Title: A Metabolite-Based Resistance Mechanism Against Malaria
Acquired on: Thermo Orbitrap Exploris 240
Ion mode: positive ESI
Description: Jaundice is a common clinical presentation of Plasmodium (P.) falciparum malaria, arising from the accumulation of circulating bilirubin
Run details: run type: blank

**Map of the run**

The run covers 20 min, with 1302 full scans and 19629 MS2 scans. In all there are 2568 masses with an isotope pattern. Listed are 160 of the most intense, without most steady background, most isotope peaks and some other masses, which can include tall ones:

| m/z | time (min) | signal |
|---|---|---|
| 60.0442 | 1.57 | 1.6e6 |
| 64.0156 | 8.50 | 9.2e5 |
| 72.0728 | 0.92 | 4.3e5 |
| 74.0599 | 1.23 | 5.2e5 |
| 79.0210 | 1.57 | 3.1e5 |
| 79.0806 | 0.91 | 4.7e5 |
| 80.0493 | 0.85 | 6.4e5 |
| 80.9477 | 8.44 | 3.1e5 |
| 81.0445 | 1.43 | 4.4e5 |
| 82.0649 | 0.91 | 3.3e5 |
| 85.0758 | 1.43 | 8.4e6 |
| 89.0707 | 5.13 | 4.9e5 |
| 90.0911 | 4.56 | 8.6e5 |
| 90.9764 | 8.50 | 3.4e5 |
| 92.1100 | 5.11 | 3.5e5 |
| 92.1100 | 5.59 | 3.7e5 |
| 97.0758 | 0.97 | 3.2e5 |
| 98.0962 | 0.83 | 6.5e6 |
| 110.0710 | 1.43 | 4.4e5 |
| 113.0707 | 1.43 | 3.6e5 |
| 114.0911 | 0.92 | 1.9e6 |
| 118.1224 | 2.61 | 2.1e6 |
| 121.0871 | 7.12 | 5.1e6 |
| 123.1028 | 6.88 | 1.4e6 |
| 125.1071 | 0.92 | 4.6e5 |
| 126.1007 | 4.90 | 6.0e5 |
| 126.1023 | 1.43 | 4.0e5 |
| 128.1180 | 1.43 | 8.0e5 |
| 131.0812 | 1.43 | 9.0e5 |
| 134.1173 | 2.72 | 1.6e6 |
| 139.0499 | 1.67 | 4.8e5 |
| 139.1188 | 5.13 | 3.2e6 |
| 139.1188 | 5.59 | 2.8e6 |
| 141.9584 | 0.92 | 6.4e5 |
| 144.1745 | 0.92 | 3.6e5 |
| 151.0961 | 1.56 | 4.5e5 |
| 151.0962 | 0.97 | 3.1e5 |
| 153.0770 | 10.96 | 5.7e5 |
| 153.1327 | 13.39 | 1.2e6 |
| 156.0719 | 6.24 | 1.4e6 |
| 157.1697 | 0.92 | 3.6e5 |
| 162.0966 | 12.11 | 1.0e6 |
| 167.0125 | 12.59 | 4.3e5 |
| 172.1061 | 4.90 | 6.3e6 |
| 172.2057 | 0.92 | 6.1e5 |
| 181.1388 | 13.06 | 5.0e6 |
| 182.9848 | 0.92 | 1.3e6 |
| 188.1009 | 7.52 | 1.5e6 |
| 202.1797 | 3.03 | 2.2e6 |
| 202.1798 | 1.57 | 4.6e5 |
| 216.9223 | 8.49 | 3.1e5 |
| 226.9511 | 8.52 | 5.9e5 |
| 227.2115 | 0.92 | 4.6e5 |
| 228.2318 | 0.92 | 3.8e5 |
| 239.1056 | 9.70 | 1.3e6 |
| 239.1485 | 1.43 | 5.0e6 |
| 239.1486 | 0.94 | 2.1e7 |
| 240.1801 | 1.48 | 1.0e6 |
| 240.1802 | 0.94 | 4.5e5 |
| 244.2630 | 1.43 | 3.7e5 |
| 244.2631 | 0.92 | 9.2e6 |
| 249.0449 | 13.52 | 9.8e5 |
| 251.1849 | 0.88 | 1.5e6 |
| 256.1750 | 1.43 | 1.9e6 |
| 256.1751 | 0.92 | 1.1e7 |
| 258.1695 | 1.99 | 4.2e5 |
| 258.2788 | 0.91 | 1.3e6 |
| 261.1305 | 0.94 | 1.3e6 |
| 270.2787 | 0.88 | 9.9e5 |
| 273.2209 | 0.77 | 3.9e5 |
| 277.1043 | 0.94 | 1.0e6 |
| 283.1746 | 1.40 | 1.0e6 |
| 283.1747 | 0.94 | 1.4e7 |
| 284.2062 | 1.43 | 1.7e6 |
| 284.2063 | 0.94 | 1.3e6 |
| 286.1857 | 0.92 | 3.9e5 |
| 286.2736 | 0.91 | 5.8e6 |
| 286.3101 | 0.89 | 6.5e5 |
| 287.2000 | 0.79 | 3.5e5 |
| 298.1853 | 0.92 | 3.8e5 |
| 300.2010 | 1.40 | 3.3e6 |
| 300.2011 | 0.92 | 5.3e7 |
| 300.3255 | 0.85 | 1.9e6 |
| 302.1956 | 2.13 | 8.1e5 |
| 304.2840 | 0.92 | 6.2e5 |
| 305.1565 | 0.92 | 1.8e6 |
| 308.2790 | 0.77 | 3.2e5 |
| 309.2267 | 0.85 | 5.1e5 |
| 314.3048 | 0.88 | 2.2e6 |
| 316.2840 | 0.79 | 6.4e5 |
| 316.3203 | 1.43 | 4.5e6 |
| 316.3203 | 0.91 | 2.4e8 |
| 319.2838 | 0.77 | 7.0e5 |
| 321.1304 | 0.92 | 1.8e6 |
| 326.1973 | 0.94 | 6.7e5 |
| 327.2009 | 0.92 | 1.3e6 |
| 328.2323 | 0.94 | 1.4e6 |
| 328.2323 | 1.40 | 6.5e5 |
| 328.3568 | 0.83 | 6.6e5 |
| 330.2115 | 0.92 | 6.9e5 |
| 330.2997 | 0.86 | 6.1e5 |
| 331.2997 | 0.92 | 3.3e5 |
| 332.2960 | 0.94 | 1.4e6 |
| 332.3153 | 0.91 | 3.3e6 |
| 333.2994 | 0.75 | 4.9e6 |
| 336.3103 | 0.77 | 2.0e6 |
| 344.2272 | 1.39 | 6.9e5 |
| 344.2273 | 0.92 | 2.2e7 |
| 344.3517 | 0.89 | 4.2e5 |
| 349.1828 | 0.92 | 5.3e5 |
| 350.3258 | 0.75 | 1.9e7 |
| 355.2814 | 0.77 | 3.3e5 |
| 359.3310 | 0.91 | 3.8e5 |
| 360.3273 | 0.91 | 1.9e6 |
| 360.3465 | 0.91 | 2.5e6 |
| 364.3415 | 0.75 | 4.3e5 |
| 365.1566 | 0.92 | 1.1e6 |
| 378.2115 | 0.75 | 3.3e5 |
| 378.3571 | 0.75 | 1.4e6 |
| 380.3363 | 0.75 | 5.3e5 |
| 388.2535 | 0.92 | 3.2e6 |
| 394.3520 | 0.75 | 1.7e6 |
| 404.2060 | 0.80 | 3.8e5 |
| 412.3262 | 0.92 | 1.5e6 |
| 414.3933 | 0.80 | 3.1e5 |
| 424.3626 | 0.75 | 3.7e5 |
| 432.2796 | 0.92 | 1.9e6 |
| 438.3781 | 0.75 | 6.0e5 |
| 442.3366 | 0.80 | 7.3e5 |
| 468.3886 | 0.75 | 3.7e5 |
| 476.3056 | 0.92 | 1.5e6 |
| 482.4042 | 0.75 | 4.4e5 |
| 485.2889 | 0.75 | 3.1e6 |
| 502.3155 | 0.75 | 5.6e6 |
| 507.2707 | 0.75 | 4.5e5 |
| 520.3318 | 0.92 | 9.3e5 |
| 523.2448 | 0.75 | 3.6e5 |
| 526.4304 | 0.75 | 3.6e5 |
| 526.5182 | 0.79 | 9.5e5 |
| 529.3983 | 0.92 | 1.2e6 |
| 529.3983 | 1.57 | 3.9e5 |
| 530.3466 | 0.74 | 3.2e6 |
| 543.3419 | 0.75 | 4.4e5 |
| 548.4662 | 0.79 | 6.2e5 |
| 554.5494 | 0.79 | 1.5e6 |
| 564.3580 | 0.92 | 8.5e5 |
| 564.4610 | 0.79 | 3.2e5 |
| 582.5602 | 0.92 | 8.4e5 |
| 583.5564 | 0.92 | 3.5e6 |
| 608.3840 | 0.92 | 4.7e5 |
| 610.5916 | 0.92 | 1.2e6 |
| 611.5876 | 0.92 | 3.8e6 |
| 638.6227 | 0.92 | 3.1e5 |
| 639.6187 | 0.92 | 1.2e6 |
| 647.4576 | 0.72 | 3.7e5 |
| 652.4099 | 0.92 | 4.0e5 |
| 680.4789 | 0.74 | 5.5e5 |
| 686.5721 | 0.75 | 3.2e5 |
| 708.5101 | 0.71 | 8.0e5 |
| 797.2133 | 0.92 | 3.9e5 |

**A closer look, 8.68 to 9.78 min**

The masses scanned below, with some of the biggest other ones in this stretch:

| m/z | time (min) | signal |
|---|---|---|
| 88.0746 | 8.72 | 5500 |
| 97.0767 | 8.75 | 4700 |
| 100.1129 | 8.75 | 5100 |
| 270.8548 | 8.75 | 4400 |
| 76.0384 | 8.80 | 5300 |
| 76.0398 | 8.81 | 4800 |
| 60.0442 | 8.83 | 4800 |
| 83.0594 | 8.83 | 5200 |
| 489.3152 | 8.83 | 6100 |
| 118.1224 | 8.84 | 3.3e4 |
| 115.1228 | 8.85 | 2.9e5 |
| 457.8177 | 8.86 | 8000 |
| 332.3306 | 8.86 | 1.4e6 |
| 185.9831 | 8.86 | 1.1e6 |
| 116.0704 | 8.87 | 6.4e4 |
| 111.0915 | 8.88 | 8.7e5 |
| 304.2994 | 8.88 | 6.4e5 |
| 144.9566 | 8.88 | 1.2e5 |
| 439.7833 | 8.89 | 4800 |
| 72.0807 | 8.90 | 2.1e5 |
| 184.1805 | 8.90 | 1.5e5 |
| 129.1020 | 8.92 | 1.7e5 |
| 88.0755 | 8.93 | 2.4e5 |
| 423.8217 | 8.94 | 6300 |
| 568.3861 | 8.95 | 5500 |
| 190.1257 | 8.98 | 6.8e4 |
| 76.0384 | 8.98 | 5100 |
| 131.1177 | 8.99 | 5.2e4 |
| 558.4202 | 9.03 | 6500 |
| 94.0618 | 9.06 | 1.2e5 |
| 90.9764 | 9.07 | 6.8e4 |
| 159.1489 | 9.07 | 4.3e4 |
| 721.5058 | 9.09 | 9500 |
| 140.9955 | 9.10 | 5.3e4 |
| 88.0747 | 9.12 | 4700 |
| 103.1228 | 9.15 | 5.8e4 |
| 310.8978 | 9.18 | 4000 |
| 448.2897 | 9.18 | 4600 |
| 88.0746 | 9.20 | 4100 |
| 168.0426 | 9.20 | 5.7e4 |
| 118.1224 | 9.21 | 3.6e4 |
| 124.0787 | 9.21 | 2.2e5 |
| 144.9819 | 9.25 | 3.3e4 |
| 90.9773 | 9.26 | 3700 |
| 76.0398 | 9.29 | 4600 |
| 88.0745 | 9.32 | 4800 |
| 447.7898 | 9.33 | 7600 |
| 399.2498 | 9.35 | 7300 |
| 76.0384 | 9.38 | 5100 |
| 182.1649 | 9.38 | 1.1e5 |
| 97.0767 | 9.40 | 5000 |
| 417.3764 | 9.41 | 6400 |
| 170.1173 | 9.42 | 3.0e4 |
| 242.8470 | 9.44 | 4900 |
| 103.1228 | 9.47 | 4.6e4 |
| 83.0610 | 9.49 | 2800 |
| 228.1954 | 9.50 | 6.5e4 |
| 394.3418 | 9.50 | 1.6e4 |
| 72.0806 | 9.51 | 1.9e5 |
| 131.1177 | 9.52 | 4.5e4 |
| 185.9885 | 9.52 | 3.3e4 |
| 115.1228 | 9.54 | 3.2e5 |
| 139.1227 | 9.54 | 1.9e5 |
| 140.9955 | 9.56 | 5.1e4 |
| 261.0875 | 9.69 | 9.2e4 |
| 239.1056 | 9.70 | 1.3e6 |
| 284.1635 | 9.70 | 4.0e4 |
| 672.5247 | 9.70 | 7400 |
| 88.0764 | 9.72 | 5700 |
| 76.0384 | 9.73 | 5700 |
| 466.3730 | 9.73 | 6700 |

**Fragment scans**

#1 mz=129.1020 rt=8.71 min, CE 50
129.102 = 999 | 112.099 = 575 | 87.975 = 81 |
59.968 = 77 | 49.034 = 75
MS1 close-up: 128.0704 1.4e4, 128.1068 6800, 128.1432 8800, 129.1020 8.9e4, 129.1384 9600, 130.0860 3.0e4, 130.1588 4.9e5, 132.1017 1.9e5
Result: Composition C6H13N2O+; not identified further.

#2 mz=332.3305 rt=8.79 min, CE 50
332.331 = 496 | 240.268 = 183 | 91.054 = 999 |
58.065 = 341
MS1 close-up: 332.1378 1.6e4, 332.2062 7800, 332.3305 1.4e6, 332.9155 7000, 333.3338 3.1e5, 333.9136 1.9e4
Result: Composition C23H42N+; not identified further. Class: Benzene and substituted derivatives.
Fragment ions: 58.065 = C3H8N+; 91.054 = C7H7+; 240.268 = C16H34N+ (loss of C7H8); 332.331 = C23H42N+ precursor

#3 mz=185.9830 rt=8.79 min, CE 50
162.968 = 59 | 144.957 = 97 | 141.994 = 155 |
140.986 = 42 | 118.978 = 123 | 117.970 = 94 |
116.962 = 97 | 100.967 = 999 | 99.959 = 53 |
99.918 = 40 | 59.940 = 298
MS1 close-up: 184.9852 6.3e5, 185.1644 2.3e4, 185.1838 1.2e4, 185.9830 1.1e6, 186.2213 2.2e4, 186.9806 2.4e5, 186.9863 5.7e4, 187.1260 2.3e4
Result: Reads as inorganic or metal-containing ion.

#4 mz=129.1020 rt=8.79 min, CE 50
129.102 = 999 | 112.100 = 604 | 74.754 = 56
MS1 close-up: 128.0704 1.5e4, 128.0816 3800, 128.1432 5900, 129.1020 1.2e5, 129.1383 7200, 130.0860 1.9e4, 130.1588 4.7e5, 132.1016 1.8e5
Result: Likely formula C6H12N2O ([M+H]+, ion C6H13N2O+). A better scan would help confirm this.
Structure candidates for C6H12N2O [M+H]+, most likely first: NC1CCCCNC1=O 20%; none of these 80%

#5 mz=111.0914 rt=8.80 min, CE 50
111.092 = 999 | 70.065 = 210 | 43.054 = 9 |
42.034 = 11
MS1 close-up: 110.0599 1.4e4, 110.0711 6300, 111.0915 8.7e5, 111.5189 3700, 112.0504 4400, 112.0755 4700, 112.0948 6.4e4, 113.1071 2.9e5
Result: Composition C6H11N2+; not identified further.
Fragment ions: 42.034 = C2H4N+ (loss of C4H7N); 43.054 = C3H7+ (loss of C3H4N2); 70.065 = C4H8N+ (loss of C2H3N); 111.092 = C6H11N2+ precursor

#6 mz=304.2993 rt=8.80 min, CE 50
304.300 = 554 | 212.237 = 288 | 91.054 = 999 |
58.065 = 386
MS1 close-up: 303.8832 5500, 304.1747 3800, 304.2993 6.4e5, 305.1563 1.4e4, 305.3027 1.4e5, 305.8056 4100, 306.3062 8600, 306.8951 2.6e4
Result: Composition C21H38N+; not identified further. Class: Benzene and substituted derivatives.
Fragment ions: 58.065 = C3H8N+; 91.054 = C7H7+; 212.237 = C14H30N+ (loss of C7H8); 304.300 = C21H38N+ precursor

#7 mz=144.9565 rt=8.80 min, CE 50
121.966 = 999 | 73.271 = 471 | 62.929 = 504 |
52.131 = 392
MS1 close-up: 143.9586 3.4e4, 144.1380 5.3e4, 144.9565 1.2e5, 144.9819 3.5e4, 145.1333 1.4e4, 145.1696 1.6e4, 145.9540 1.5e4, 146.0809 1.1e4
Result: Reads as inorganic or metal-containing ion. A better scan would help confirm this.

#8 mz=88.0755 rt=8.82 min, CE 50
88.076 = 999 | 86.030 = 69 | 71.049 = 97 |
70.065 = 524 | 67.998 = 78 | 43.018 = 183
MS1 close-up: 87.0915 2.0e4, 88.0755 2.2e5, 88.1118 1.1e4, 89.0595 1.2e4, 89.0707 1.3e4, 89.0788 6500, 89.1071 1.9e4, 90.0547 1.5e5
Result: Composition C4H10NO+; not identified further.
Fragment ions: 43.018 = C2H3O+ (loss of C2H7N); 70.065 = C4H8N+ (loss of H2O); 71.049 = C4H7O+ (loss of NH3); 88.076 = C4H10NO+ precursor

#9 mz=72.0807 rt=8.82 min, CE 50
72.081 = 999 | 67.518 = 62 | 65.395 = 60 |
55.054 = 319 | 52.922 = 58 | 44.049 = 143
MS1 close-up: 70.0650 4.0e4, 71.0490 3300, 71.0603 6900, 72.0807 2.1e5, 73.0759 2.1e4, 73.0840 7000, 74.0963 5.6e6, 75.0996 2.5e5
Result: Likely formula C4H9N ([M+H]+, ion C4H10N+).
Structure candidates for C4H9N [M+H]+, most likely first: Pyrrolidine, C1CCNC1 13%; but-1-en-2-amine, C=C(N)CC 3%; N-methylprop-1-en-2-amine, C=C(C)NC 3%; none of these 81%
Fragment ions: 44.049 = C2H6N+ (loss of C2H4); 55.054 = C4H7+ (loss of NH3); 72.081 = C4H10N+ precursor

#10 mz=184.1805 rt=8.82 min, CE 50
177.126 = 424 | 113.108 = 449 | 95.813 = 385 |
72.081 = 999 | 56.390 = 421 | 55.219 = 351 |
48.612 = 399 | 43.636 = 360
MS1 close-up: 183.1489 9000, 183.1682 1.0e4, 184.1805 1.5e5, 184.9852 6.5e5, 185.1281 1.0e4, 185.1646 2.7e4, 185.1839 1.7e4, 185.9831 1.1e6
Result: Composition C10H22N3+; not identified further. Much of the strong signal is not assigned to this ion.

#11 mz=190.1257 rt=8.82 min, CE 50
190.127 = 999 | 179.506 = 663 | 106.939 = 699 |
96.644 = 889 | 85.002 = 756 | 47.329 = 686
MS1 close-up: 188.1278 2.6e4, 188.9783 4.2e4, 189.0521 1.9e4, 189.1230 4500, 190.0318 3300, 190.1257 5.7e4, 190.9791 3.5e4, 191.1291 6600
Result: Composition C9H20NOS+; not identified further. A better scan would help confirm this. Much of the strong signal is not assigned to this ion.

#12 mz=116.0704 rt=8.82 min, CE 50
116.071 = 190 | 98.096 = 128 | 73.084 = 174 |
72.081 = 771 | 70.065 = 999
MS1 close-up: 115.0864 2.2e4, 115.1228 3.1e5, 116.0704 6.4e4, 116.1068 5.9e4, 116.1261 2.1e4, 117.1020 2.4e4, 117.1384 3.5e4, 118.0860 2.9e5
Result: Best structure, with high confidence: Proline, O=C(O)C1CCCN1 (C5H9NO2, [M+H]+). Class: Carboxylic acids and derivatives.
Structure candidates for C5H9NO2 [M+H]+, most likely first: Proline, O=C(O)C1CCCN1 93%; none of these 7%
Fragment ions: 70.065 = C4H8N+ pyrrolinium (proline/pyrrolidine immonium); 72.081 = C4H10N+ (loss of CO2); 116.071 = C5H10NO2+ precursor

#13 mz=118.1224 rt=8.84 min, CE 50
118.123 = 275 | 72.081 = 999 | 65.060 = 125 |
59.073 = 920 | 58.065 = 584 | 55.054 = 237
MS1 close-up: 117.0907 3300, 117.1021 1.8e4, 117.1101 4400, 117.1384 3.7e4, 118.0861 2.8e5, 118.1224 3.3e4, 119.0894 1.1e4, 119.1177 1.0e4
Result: Composition C6H16NO+; not identified further. Class: Organonitrogen compounds.
Structure candidates for C6H16NO [M]+, most likely first: 2-methylcholine, CC(O)C[N+](C)(C)C 10%; none of these 90%
Fragment ions: 55.054 = C4H7+; 58.065 = C3H8N+ (loss of C3H8O); 72.081 = C4H10N+ (loss of C2H6O); 118.123 = C6H16NO+ precursor

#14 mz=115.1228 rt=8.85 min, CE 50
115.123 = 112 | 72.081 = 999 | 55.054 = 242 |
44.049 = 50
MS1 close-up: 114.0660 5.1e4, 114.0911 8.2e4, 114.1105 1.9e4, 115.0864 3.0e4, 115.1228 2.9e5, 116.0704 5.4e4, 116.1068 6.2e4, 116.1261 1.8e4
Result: Likely formula C6H14N2 ([M+H]+, ion C6H15N2+).
Structure candidates for C6H14N2 [M+H]+, most likely first: 2,4,5-trimethylimidazolidine, CC1NC(C)C(C)N1 5%; 2-methyl-1,3-diazepane, CC1NCCCCN1 4%; N'-ethenylbutane-1,4-diamine, C=CNCCCCN 4%; 2-(aziridin-1-yl)-2-methylpropan-1-amine, CC(C)(CN)N1CC1 3%; none of these 84%
Fragment ions: 44.049 = C2H6N+ (loss of C4H9N); 55.054 = C4H7+ (loss of C2H8N2); 72.081 = C4H10N+ (loss of C2H5N); 115.123 = C6H15N2+ precursor

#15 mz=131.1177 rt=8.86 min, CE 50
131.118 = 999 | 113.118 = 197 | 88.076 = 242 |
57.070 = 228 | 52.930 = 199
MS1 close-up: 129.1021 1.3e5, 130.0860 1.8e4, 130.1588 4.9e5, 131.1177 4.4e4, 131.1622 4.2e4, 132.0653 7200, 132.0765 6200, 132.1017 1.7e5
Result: Composition C6H15N2O+; not identified further.
Fragment ions: 57.070 = C4H9+ (loss of C2H6N2O); 88.076 = C4H10NO+ (loss of C2H5N); 131.118 = C6H15N2O+ precursor

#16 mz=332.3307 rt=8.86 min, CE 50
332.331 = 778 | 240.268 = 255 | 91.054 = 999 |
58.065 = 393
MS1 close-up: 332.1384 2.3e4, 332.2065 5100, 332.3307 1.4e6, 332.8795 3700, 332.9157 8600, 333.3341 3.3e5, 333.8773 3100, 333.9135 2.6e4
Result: Composition C23H42N+; not identified further. Class: Benzene and substituted derivatives.
Fragment ions: 58.065 = C3H8N+; 91.054 = C7H7+; 240.268 = C16H34N+ (loss of C7H8); 332.331 = C23H42N+ precursor

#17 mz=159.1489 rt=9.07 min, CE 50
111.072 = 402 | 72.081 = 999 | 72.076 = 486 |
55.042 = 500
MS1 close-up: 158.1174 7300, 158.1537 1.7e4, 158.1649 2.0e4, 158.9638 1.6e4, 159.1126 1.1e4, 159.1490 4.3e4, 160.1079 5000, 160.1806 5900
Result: Composition C8H19N2O+; not identified further.
Fragment ions: 72.081 = C4H10N+ (loss of C4H9NO)

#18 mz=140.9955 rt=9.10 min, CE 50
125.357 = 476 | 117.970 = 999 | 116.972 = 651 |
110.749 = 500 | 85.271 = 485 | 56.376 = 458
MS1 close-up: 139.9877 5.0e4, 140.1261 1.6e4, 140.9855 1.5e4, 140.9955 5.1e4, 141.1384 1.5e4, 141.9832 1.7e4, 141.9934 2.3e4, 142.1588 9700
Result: Reads as inorganic or metal-containing ion. A better scan would help confirm this. The spectrum may be mixed.

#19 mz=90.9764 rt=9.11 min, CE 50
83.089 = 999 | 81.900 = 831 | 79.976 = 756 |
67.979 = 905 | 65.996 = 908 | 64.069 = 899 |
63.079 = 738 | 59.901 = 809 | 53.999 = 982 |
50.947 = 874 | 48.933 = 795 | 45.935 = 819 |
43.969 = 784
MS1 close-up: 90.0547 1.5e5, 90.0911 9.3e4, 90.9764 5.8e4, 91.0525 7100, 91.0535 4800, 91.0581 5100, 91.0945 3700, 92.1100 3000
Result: Reads as salt cluster ion.

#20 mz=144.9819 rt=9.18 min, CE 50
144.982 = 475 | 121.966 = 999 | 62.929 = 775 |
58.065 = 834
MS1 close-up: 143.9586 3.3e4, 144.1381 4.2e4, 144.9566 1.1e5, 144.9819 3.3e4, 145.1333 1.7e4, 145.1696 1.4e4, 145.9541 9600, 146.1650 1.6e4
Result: Reads as inorganic or metal-containing ion. A better scan would help confirm this. The spectrum may be mixed.

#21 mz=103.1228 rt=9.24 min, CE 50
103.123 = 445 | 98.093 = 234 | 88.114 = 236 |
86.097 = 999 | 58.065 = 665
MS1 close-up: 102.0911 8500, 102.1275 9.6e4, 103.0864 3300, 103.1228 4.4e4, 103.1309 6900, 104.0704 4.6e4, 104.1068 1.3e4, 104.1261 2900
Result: Likely formula C5H14N2 ([M+H]+, ion C5H15N2+). Class: Organonitrogen compounds.
Structure candidates for C5H14N2 [M+H]+, most likely first: Dimethylaminopropylamine, CN(C)CCCN 30%; none of these 70%
Fragment ions: 58.065 = C3H8N+ (loss of C2H7N); 86.097 = C5H12N+ (loss of NH3); 103.123 = C5H15N2+ precursor

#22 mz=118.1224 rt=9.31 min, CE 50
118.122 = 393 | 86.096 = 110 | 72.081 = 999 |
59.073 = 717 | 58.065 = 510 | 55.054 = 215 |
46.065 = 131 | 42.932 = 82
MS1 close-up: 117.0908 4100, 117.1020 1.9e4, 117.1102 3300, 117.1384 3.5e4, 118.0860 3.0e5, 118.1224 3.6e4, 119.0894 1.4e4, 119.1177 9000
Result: Composition C6H16NO+; not identified further. Class: Organonitrogen compounds.
Structure candidates for C6H16NO [M]+, most likely first: 2-methylcholine, CC(O)C[N+](C)(C)C 10%; none of these 90%
Fragment ions: 46.065 = C2H8N+ (loss of C4H8O); 55.054 = C4H7+; 58.065 = C3H8N+ (loss of C3H8O); 72.081 = C4H10N+ (loss of C2H6O); 86.096 = C5H12N+ (loss of CH4O); 118.122 = C6H16NO+ precursor

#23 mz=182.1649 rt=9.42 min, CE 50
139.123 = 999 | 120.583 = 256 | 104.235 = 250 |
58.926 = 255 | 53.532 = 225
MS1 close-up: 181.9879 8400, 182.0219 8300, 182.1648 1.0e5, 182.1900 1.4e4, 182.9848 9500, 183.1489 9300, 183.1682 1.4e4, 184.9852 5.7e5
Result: Ion formula probably C10H20N3+.
Fragment ions: 139.123 = C8H15N2+ (loss of C2H5N)

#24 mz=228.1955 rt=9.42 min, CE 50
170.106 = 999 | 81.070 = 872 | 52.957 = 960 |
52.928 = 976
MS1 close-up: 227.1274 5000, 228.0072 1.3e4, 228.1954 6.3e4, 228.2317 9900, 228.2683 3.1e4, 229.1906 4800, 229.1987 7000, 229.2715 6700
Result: Ion formula probably C13H26NO2+. Much of the strong signal is not assigned to this ion. The spectrum may be mixed.

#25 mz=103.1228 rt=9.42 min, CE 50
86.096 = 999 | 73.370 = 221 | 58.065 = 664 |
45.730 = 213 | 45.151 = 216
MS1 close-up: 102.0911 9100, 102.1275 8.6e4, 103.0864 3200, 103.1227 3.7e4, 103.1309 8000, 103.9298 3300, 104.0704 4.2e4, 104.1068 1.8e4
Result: Likely formula C5H14N2 ([M+H]+, ion C5H15N2+).
Structure candidates for C5H14N2 [M+H]+, most likely first: Dimethylaminopropylamine, CN(C)CCCN 33%; N'-ethylpropane-1,3-diamine, CCNCCCN 4%; none of these 63%
Fragment ions: 58.065 = C3H8N+ (loss of C2H7N); 86.096 = C5H12N+ (loss of NH3)

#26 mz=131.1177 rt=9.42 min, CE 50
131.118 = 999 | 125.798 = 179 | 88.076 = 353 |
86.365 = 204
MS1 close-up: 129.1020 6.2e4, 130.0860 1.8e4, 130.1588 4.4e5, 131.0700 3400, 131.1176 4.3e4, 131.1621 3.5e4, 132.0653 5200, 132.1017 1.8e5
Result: Composition C6H15N2O+; not identified further. A better scan would help confirm this. The spectrum may be mixed.

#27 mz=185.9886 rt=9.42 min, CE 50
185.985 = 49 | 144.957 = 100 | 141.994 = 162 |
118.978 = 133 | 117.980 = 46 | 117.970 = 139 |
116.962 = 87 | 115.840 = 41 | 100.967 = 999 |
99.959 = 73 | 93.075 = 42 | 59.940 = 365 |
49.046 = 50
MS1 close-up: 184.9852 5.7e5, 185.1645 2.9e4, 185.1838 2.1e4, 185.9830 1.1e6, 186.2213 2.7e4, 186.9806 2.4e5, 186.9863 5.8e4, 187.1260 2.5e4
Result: Reads as inorganic or metal-containing ion. The spectrum may be mixed.

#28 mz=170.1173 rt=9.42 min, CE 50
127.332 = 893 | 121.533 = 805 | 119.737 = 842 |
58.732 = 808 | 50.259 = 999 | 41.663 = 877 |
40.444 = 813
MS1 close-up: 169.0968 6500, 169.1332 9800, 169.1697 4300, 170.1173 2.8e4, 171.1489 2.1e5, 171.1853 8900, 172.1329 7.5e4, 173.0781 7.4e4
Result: Ion formula probably C9H16NO2+. A better scan would help confirm this. Much of the strong signal is not assigned to this ion.

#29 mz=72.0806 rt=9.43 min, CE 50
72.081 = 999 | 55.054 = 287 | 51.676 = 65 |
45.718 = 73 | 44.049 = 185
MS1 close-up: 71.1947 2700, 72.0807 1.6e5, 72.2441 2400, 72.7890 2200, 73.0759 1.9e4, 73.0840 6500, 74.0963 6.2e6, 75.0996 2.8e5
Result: Likely formula C4H9N ([M+H]+, ion C4H10N+).
Structure candidates for C4H9N [M+H]+, most likely first: Pyrrolidine, C1CCNC1 18%; butan-1-imine, CCCC=N 3%; none of these 79%
Fragment ions: 44.049 = C2H6N+ (loss of C2H4); 55.054 = C4H7+ (loss of NH3); 72.081 = C4H10N+ precursor

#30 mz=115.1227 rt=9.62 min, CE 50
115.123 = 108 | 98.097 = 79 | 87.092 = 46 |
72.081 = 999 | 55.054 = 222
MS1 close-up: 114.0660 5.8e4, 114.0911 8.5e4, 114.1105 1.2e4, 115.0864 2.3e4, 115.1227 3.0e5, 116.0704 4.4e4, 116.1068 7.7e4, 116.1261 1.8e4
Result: Likely formula C6H14N2 ([M+H]+, ion C6H15N2+).
Structure candidates for C6H14N2 [M+H]+, most likely first: 2,4,5-trimethylimidazolidine, CC1NC(C)C(C)N1 5%; 2-methyl-1,3-diazepane, CC1NCCCCN1 4%; N'-ethenylbutane-1,4-diamine, C=CNCCCCN 4%; 2-(aziridin-1-yl)-2-methylpropan-1-amine, CC(C)(CN)N1CC1 3%; none of these 84%
Fragment ions: 55.054 = C4H7+ (loss of C2H8N2); 72.081 = C4H10N+ (loss of C2H5N); 87.092 = C4H11N2+ (loss of C2H4); 98.097 = C6H12N+ (loss of NH3); 115.123 = C6H15N2+ precursor

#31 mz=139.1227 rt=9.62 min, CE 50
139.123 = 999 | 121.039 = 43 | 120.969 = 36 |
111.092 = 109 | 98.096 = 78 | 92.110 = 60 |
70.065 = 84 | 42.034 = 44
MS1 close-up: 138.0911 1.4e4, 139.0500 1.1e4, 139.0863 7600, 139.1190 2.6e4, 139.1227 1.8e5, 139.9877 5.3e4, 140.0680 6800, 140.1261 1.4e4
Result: Composition C8H15N2+; not identified further.
Fragment ions: 42.034 = C2H4N+ (loss of C6H11N); 70.065 = C4H8N+ (loss of C4H7N); 98.096 = C6H12N+ (loss of C2H3N); 111.092 = C6H11N2+ (loss of C2H4); 139.123 = C8H15N2+ precursor

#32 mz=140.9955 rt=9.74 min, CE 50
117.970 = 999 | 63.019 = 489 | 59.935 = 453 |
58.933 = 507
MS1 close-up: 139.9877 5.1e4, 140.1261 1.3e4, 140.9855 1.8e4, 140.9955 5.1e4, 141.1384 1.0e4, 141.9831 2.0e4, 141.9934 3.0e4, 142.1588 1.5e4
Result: Reads as inorganic or metal-containing ion.

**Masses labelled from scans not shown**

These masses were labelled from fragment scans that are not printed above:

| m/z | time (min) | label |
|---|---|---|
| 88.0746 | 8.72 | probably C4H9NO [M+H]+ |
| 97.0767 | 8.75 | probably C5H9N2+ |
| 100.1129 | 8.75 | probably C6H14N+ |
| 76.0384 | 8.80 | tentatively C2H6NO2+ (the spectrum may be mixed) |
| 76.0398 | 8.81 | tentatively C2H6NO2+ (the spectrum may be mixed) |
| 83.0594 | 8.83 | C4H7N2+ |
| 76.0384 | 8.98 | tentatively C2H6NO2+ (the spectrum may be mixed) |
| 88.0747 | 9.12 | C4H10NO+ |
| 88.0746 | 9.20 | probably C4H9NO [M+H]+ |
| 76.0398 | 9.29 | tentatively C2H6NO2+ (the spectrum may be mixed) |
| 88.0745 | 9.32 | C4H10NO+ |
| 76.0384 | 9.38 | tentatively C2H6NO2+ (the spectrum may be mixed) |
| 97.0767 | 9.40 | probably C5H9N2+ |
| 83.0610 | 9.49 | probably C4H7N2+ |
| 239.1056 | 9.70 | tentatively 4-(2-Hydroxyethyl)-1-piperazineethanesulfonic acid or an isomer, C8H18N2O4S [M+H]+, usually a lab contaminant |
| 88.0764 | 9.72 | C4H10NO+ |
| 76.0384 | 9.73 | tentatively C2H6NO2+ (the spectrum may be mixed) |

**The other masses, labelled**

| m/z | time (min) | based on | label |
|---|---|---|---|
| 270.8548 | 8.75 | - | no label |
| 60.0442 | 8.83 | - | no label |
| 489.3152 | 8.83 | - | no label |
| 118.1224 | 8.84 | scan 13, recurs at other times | C6H16NO+ (perhaps background, or a peak's tail) |
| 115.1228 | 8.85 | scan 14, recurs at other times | probably C6H14N2 [M+H]+ (perhaps background, or a peak's tail) |
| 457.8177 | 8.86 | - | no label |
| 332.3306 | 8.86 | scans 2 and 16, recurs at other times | C23H42N+ (perhaps background, or a peak's tail) |
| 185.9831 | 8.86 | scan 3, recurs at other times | probably an inorganic or metal-containing ion (perhaps background, or a peak's tail) |
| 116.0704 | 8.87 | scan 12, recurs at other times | Proline, C5H9NO2 [M+H]+ (perhaps background, or a peak's tail) |
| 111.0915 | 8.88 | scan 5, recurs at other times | C6H11N2+ (perhaps background, or a peak's tail) |
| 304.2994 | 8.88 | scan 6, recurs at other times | C21H38N+ (perhaps background, or a peak's tail) |
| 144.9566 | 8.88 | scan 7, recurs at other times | probably an inorganic or metal-containing ion (perhaps background, or a peak's tail) |
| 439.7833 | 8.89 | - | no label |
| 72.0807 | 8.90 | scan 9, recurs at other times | probably C4H9N [M+H]+ (perhaps background, or a peak's tail) |
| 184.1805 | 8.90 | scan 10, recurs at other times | probably C10H22N3+ (the spectrum may be mixed) (perhaps background, or a peak's tail) |
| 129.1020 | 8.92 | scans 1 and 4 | probably C6H12N2O [M+H]+ |
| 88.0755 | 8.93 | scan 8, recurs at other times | C4H10NO+ (perhaps background, or a peak's tail) |
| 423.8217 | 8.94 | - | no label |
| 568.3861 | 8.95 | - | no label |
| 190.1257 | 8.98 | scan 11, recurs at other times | probably C9H20NOS+ (the spectrum may be mixed) (perhaps background, or a peak's tail) |
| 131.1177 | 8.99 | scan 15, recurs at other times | C6H15N2O+ (perhaps background, or a peak's tail) |
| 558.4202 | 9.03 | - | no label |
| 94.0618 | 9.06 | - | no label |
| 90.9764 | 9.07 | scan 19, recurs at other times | probably a salt cluster ion (perhaps background, or a peak's tail) |
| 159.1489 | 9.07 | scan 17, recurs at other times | C8H19N2O+ (perhaps background, or a peak's tail) |
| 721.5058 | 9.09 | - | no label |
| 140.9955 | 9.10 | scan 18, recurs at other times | probably an inorganic or metal-containing ion (perhaps background, or a peak's tail) |
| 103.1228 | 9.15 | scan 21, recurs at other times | probably C5H14N2 [M+H]+ (perhaps background, or a peak's tail) |
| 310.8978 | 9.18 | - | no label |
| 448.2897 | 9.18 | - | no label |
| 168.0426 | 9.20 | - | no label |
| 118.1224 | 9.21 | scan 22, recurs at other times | C6H16NO+ (perhaps background, or a peak's tail) |
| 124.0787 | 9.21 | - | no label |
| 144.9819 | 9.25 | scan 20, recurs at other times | probably an inorganic or metal-containing ion (perhaps background, or a peak's tail) |
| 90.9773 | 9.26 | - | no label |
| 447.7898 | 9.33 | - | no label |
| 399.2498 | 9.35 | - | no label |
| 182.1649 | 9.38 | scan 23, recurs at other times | tentatively C10H20N3+ (perhaps background, or a peak's tail) |
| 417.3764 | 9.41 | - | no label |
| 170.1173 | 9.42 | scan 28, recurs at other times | tentatively C9H16NO2+ (the spectrum may be mixed) (perhaps background, or a peak's tail) |
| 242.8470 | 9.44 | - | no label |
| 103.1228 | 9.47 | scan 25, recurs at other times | probably C5H14N2 [M+H]+ (perhaps background, or a peak's tail) |
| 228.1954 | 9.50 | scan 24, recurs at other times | tentatively C13H26NO2+ (the spectrum may be mixed) (perhaps background, or a peak's tail) |
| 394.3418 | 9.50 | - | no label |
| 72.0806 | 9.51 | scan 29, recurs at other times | probably C4H9N [M+H]+ (perhaps background, or a peak's tail) |
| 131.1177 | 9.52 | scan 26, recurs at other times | probably C6H15N2O+ (the spectrum may be mixed) (perhaps background, or a peak's tail) |
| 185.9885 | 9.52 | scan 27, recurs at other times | probably an inorganic or metal-containing ion (perhaps background, or a peak's tail) |
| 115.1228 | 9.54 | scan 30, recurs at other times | probably C6H14N2 [M+H]+ (perhaps background, or a peak's tail) |
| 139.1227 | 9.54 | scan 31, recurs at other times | C8H15N2+ (perhaps background, or a peak's tail) |
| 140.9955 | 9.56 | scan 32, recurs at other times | probably an inorganic or metal-containing ion (perhaps background, or a peak's tail) |
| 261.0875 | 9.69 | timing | probably [M+Na]+ of the molecule that gives 239.1056 (C8H18N2O4S), usually a lab contaminant |
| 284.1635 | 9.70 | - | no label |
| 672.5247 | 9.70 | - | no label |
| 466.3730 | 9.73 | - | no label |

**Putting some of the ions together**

- At 9.70 min, 2 masses probably come from one molecule, tentatively 4-(2-Hydroxyethyl)-1-piperazineethanesulfonic acid or an isomer (C8H18N2O4S), usually a lab contaminant: 239.1056 [M+H]+ and 261.0875 [M+Na]+.